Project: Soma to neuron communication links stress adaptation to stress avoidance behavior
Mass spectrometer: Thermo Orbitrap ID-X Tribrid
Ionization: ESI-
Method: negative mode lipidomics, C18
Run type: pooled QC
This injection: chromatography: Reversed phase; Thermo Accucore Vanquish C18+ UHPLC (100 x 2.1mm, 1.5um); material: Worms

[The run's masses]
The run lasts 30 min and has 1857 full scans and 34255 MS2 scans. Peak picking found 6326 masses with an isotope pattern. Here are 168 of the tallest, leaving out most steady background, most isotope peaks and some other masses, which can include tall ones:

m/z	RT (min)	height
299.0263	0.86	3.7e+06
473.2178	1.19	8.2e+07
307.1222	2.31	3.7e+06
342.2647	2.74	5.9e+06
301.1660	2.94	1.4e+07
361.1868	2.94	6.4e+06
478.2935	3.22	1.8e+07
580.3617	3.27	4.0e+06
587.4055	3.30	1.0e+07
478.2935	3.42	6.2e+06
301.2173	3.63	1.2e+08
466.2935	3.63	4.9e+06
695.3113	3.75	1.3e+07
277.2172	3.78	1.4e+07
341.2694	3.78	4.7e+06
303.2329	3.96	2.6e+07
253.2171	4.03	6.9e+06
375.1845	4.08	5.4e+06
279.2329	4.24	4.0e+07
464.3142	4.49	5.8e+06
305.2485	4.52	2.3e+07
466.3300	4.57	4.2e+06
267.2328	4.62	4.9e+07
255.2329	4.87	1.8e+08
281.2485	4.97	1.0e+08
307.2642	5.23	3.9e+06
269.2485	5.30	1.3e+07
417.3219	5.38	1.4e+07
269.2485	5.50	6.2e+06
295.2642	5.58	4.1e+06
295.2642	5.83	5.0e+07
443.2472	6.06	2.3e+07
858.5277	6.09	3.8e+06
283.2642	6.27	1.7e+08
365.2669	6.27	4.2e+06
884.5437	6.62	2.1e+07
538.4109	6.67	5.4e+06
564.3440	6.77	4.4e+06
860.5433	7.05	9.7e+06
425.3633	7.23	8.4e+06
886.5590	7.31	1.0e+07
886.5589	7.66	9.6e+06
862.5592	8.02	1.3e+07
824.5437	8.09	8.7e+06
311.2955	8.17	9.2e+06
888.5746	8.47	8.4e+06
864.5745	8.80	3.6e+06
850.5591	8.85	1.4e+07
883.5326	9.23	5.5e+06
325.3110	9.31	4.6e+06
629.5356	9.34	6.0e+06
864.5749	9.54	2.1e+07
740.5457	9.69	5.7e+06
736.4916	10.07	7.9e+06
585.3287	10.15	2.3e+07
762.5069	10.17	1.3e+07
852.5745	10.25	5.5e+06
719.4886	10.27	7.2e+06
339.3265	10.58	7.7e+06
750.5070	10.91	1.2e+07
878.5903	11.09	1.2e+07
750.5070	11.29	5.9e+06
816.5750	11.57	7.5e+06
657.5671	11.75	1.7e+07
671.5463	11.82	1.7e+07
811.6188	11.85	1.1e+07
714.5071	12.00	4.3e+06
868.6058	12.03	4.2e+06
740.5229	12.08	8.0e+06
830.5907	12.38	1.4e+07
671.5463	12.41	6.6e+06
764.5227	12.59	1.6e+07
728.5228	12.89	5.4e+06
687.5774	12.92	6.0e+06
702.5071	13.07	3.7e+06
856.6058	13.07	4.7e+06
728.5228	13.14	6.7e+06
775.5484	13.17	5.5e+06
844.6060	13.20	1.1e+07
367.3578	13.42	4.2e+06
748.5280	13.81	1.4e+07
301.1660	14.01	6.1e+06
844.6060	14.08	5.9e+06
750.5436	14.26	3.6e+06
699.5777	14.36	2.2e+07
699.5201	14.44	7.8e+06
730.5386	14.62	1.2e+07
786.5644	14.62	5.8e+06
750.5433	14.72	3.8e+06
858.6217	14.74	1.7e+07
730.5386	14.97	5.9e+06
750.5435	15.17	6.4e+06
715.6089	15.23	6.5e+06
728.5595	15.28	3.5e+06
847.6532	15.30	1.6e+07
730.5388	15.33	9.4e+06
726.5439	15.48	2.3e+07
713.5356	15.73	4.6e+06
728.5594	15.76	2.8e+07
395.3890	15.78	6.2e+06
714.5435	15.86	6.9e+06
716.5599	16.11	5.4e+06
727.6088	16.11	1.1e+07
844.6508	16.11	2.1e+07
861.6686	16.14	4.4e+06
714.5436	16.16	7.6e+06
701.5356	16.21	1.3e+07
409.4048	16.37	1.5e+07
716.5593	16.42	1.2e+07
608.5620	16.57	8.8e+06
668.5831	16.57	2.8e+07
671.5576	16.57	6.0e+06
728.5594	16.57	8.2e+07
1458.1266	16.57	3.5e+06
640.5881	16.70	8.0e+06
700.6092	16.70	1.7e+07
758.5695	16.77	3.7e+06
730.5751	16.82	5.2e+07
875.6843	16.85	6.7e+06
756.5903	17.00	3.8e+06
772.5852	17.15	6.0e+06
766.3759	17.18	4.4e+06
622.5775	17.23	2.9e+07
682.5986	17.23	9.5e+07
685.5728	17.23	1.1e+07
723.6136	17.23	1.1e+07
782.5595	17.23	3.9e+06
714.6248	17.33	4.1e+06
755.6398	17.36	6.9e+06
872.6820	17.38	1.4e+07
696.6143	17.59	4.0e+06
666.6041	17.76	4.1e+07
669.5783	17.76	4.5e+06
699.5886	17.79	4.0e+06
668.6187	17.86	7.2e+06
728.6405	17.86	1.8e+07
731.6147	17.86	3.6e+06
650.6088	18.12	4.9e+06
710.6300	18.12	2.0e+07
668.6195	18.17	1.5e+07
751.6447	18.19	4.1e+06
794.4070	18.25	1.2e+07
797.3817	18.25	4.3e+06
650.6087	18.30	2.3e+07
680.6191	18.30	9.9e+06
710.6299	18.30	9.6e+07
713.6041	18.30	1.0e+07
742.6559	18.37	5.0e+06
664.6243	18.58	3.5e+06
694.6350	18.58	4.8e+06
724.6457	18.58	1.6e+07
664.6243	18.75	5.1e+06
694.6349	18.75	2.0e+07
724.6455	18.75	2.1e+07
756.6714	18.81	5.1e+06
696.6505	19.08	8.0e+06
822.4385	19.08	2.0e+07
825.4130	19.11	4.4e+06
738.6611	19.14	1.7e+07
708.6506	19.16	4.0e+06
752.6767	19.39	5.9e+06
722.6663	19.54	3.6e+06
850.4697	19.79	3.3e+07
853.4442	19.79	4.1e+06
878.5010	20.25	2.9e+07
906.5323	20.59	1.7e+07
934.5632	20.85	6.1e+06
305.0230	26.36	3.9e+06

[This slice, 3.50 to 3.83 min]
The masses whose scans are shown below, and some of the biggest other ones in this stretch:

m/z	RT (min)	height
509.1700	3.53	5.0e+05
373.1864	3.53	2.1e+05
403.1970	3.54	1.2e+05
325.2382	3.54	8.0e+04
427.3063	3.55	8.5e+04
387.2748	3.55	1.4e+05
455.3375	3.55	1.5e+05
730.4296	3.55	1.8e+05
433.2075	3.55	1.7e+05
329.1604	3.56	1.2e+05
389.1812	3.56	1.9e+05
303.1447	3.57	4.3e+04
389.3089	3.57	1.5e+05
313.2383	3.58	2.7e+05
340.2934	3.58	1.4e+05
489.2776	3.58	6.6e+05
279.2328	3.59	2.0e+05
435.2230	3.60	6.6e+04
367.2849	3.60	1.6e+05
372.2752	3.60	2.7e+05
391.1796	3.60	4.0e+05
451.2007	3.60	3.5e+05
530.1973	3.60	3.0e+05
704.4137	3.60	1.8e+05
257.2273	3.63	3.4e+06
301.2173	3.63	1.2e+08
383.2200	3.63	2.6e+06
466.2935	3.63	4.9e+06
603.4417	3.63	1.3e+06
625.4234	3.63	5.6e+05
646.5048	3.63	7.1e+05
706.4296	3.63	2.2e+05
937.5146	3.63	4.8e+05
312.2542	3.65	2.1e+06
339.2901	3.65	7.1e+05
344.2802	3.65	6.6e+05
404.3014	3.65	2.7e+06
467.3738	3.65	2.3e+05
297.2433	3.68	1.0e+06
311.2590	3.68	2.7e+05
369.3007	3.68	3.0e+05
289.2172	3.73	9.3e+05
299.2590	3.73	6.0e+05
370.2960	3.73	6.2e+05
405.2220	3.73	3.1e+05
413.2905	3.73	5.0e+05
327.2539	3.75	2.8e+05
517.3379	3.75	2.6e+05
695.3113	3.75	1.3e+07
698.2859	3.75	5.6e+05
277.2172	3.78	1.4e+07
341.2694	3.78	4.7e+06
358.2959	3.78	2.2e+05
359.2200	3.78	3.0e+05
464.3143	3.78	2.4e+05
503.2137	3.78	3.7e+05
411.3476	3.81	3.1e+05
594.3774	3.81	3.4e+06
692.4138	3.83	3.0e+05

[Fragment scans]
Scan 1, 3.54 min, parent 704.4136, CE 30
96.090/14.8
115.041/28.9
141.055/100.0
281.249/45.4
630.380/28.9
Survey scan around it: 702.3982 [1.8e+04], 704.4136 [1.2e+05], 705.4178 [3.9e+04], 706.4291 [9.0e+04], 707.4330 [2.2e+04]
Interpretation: Best ion formula, uncertain: C35H63NO11P-.
Fragment ions: 115.041 = C5H7O3-; 141.055 = C7H9O3-; 281.249 = C18H33O2-

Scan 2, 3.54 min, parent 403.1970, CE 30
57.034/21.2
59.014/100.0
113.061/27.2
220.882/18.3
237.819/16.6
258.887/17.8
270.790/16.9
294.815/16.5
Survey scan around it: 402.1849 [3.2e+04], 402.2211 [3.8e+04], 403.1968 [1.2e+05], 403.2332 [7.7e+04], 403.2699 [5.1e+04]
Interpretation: Composition C19H31O9-; not identified further. A better scan would help confirm this. Estimated probability 0.91. The spectrum may be mixed.
Fragment ions: 57.034 = C3H5O-; 59.014 = C2H3O2-; 113.061 = C6H9O2-

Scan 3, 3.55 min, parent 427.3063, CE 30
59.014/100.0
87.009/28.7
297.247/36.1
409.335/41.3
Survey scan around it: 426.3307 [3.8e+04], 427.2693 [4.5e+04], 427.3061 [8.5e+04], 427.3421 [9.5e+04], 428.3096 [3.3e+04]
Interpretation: Best ion formula, uncertain: C24H43O6-. Estimated probability 0.64. The spectrum may be mixed.
Fragment ions: 59.014 = C2H3O2-; 87.009 = C3H3O3-

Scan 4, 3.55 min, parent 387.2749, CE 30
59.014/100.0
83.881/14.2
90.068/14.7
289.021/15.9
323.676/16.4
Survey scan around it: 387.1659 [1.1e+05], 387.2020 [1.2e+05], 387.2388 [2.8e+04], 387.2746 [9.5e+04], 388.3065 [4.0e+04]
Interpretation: Best ion formula, uncertain: C21H39O6-. Estimated probability 0.88. The spectrum may be mixed.
Fragment ions: 59.014 = C2H3O2-

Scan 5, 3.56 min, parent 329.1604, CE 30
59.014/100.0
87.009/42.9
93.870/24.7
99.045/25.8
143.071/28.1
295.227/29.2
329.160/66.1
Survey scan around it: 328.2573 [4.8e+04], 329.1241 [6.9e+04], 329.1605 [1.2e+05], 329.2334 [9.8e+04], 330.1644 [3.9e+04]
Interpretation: Best ion formula, uncertain: C16H25O7-. A better scan would help confirm this. Estimated probability 0.85. The spectrum may be mixed.
Fragment ions: 59.014 = C2H3O2-; 87.009 = C3H3O3-; 99.045 = C5H7O2-; 143.071 = C7H11O3-; 329.160 = C16H25O7- (precursor)

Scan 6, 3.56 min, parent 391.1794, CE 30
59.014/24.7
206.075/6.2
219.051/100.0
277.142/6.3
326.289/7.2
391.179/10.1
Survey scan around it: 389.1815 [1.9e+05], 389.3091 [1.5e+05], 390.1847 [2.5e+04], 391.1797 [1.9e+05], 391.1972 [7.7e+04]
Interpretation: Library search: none. Ranked ion formulas (unconfirmed): C18H31O7S- 0.09.

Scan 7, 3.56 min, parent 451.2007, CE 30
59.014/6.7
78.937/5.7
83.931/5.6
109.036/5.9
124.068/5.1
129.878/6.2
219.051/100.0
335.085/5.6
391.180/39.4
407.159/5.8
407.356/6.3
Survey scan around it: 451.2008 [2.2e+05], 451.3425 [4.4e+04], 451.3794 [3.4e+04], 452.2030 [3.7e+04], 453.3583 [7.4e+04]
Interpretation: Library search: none. Ranked ion formulas (unconfirmed): C20H37O7P2- 0.61. If right, neutral C20H38O7P2, [M-H]-. Under C20H37O7P2-: peaks explained: 391.180 C18H33O5P2-, 59.014 C2H3O2-. Mass differences fit C2H4O2 to 391.180.

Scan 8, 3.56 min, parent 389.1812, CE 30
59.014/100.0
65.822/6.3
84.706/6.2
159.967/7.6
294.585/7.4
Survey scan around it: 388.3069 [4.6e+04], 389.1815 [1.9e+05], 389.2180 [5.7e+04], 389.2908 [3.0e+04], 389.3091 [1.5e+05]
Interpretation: Composition C18H29O9-; not identified further. A better scan would help confirm this. Estimated probability 0.96. The spectrum may be mixed.
Fragment ions: 59.014 = C2H3O2-

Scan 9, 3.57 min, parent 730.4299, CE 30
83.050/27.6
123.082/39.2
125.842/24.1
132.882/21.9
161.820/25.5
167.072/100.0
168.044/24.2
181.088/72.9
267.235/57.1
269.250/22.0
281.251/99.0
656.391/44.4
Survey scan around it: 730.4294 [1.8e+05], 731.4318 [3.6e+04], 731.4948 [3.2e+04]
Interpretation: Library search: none. No confident formula.

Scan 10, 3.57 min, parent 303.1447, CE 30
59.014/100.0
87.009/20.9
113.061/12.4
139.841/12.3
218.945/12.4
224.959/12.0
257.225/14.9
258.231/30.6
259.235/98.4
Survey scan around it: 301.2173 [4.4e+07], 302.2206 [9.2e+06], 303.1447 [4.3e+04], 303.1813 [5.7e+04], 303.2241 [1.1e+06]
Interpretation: Best ion formula, uncertain: C14H23O7-. A better scan would help confirm this. The spectrum may be mixed.

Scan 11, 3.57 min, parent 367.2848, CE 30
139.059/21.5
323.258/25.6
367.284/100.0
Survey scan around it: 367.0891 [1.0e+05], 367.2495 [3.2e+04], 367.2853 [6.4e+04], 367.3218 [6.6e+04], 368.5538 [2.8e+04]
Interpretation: Composition C22H39O4-; not identified further. A better scan would help confirm this. The spectrum may be mixed.

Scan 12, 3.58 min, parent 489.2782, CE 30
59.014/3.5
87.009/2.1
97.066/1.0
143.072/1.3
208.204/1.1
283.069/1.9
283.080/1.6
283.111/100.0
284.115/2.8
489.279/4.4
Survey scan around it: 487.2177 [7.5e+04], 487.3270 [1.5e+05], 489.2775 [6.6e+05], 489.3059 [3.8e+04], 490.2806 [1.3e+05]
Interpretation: Ion C28H42O5P-, likely [M-H]- of C28H43O5P; structure open. A better scan would help confirm this. Estimated probability 0.72.
Fragment ions: 283.111 = C14H20O4P-; 489.279 = C28H42O5P- (precursor)

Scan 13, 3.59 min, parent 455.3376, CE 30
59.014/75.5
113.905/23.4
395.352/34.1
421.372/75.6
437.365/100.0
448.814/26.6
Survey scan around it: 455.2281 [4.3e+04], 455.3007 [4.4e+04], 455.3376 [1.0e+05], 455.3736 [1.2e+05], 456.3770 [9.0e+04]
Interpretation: Best ion formula, uncertain: C26H47O6-. Another ion of the same compound would help confirm this. Much of the strong signal is not assigned to this ion. The spectrum may be mixed.

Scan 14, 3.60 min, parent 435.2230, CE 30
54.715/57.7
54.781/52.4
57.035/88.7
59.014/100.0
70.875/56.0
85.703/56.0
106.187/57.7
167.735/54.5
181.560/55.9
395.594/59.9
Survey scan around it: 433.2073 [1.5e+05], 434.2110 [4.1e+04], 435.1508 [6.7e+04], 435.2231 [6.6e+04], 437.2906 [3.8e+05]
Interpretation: Best ion formula, uncertain: C20H35O10-. A better scan would help confirm this. The spectrum may be mixed.

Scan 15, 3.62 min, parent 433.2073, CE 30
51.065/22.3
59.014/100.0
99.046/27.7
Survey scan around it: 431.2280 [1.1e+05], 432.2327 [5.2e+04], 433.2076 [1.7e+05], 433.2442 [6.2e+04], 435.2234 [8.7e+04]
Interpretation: Best ion formula, uncertain: C20H33O10-. Estimated probability 0.90.
Fragment ions: 59.014 = C2H3O2-; 99.046 = C5H7O2-

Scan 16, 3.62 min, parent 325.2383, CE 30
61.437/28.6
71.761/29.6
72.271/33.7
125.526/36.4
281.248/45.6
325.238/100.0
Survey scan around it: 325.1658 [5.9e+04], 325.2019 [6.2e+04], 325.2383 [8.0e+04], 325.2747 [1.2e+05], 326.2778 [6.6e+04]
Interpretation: Composition C19H33O4-; not identified further. A better scan would help confirm this. The spectrum may be mixed.

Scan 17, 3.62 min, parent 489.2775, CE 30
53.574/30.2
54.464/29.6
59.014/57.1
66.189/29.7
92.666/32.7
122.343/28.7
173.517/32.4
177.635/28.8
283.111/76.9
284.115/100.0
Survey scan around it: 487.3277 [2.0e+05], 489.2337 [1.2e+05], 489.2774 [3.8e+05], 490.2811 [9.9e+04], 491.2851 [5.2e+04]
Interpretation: Best ion formula, uncertain: C28H42O5P-. A better scan would help confirm this. Much of the strong signal is not assigned to this ion.

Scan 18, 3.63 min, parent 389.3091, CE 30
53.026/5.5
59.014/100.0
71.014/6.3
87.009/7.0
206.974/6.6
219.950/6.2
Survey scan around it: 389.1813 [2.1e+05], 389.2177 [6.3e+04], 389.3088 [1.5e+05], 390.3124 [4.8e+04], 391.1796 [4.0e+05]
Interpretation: Composition C21H42NO5-; not identified further. The selected precursor is its M+1 isotope peak. Estimated probability 0.91. The spectrum may be mixed.

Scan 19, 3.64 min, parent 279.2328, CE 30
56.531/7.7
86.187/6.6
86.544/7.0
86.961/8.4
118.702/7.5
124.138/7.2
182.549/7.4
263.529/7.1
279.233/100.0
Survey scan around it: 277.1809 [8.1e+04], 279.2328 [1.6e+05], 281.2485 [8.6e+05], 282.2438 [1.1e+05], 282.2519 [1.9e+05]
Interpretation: Composition C18H31O2-; not identified further. A better scan would help confirm this.

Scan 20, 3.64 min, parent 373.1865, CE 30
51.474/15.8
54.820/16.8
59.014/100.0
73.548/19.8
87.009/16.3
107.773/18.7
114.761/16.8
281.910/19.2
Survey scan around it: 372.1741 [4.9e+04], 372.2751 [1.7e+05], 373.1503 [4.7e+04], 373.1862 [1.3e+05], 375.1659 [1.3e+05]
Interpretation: Composition C18H29O8-; not identified further. Estimated probability 0.92.
Fragment ions: 59.014 = C2H3O2-; 87.009 = C3H3O3-

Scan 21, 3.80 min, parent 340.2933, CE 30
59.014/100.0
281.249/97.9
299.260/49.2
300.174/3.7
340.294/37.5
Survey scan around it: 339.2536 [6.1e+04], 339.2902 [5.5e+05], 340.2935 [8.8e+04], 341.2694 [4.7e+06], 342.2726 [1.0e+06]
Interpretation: Best ion formula, uncertain: C21H39O3-. The selected precursor is its M+1 isotope peak. Estimated probability 0.82.

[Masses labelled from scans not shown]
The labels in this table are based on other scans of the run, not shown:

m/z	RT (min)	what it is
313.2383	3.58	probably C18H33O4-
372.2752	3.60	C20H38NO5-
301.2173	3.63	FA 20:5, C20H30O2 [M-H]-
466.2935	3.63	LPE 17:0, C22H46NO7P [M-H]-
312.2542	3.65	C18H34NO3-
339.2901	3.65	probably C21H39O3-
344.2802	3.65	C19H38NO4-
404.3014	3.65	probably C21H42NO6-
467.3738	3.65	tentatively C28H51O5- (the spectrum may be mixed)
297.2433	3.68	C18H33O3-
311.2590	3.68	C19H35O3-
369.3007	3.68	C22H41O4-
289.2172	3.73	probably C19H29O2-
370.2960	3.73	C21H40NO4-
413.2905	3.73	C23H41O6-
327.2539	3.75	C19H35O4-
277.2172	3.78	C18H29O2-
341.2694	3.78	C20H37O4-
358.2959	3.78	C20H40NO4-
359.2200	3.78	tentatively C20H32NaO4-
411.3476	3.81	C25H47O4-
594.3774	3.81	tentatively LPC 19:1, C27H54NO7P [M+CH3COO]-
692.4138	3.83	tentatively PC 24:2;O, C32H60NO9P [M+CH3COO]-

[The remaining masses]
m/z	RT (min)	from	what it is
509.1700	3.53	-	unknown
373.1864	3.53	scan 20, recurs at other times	C18H29O8- (perhaps background, or a peak's tail)
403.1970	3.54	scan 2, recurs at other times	probably C19H31O9- (the spectrum may be mixed) (perhaps background, or a peak's tail)
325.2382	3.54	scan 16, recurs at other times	probably C19H33O4- (the spectrum may be mixed) (perhaps background, or a peak's tail)
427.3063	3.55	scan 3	tentatively C24H43O6- (the spectrum may be mixed)
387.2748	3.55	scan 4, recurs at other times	tentatively C21H39O6- (the spectrum may be mixed) (perhaps background, or a peak's tail)
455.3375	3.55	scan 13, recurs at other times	tentatively C26H47O6- (the spectrum may be mixed) (perhaps background, or a peak's tail)
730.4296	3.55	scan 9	unknown
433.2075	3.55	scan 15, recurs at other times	tentatively C20H33O10- (perhaps background, or a peak's tail)
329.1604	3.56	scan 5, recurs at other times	tentatively C16H25O7- (the spectrum may be mixed) (perhaps background, or a peak's tail)
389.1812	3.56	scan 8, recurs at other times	probably C18H29O9- (the spectrum may be mixed) (perhaps background, or a peak's tail)
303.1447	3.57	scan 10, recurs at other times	tentatively C14H23O7- (the spectrum may be mixed) (perhaps background, or a peak's tail)
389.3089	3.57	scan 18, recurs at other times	perhaps an isotope peak of C21H42NO5- (perhaps background, or a peak's tail)
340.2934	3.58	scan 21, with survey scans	probably an isotope peak of 339.2901
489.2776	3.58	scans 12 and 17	probably C28H43O5P [M-H]-
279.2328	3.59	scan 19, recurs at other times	probably C18H31O2- (perhaps background, or a peak's tail)
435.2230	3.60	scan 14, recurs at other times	tentatively C20H35O10- (the spectrum may be mixed) (perhaps background, or a peak's tail)
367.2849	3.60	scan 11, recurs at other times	probably C22H39O4- (the spectrum may be mixed) (perhaps background, or a peak's tail)
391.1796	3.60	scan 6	unknown
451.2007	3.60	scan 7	unknown
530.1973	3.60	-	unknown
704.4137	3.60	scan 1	tentatively C35H63NO11P-
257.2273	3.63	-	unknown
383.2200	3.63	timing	probably [M-H+CH3COONa]- of the molecule that gives 301.2173 (FA 20:5)
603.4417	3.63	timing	probably [2M-H]- of the molecule that gives 301.2173 (FA 20:5)
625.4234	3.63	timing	probably [2M+Na-2H]- of the molecule that gives 301.2173 (FA 20:5)
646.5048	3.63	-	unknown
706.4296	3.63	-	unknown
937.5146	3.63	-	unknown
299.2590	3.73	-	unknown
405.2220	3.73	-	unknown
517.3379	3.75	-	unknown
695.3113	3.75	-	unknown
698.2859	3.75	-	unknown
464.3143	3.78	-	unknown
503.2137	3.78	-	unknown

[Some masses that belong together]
- At 3.63 min, 4 masses probably come from one molecule, FA 20:5 (C20H30O2): 301.2173 [M-H]-, 383.2200 [M-H+CH3COONa]-, 603.4417 [2M-H]- and 625.4234 [2M+Na-2H]-.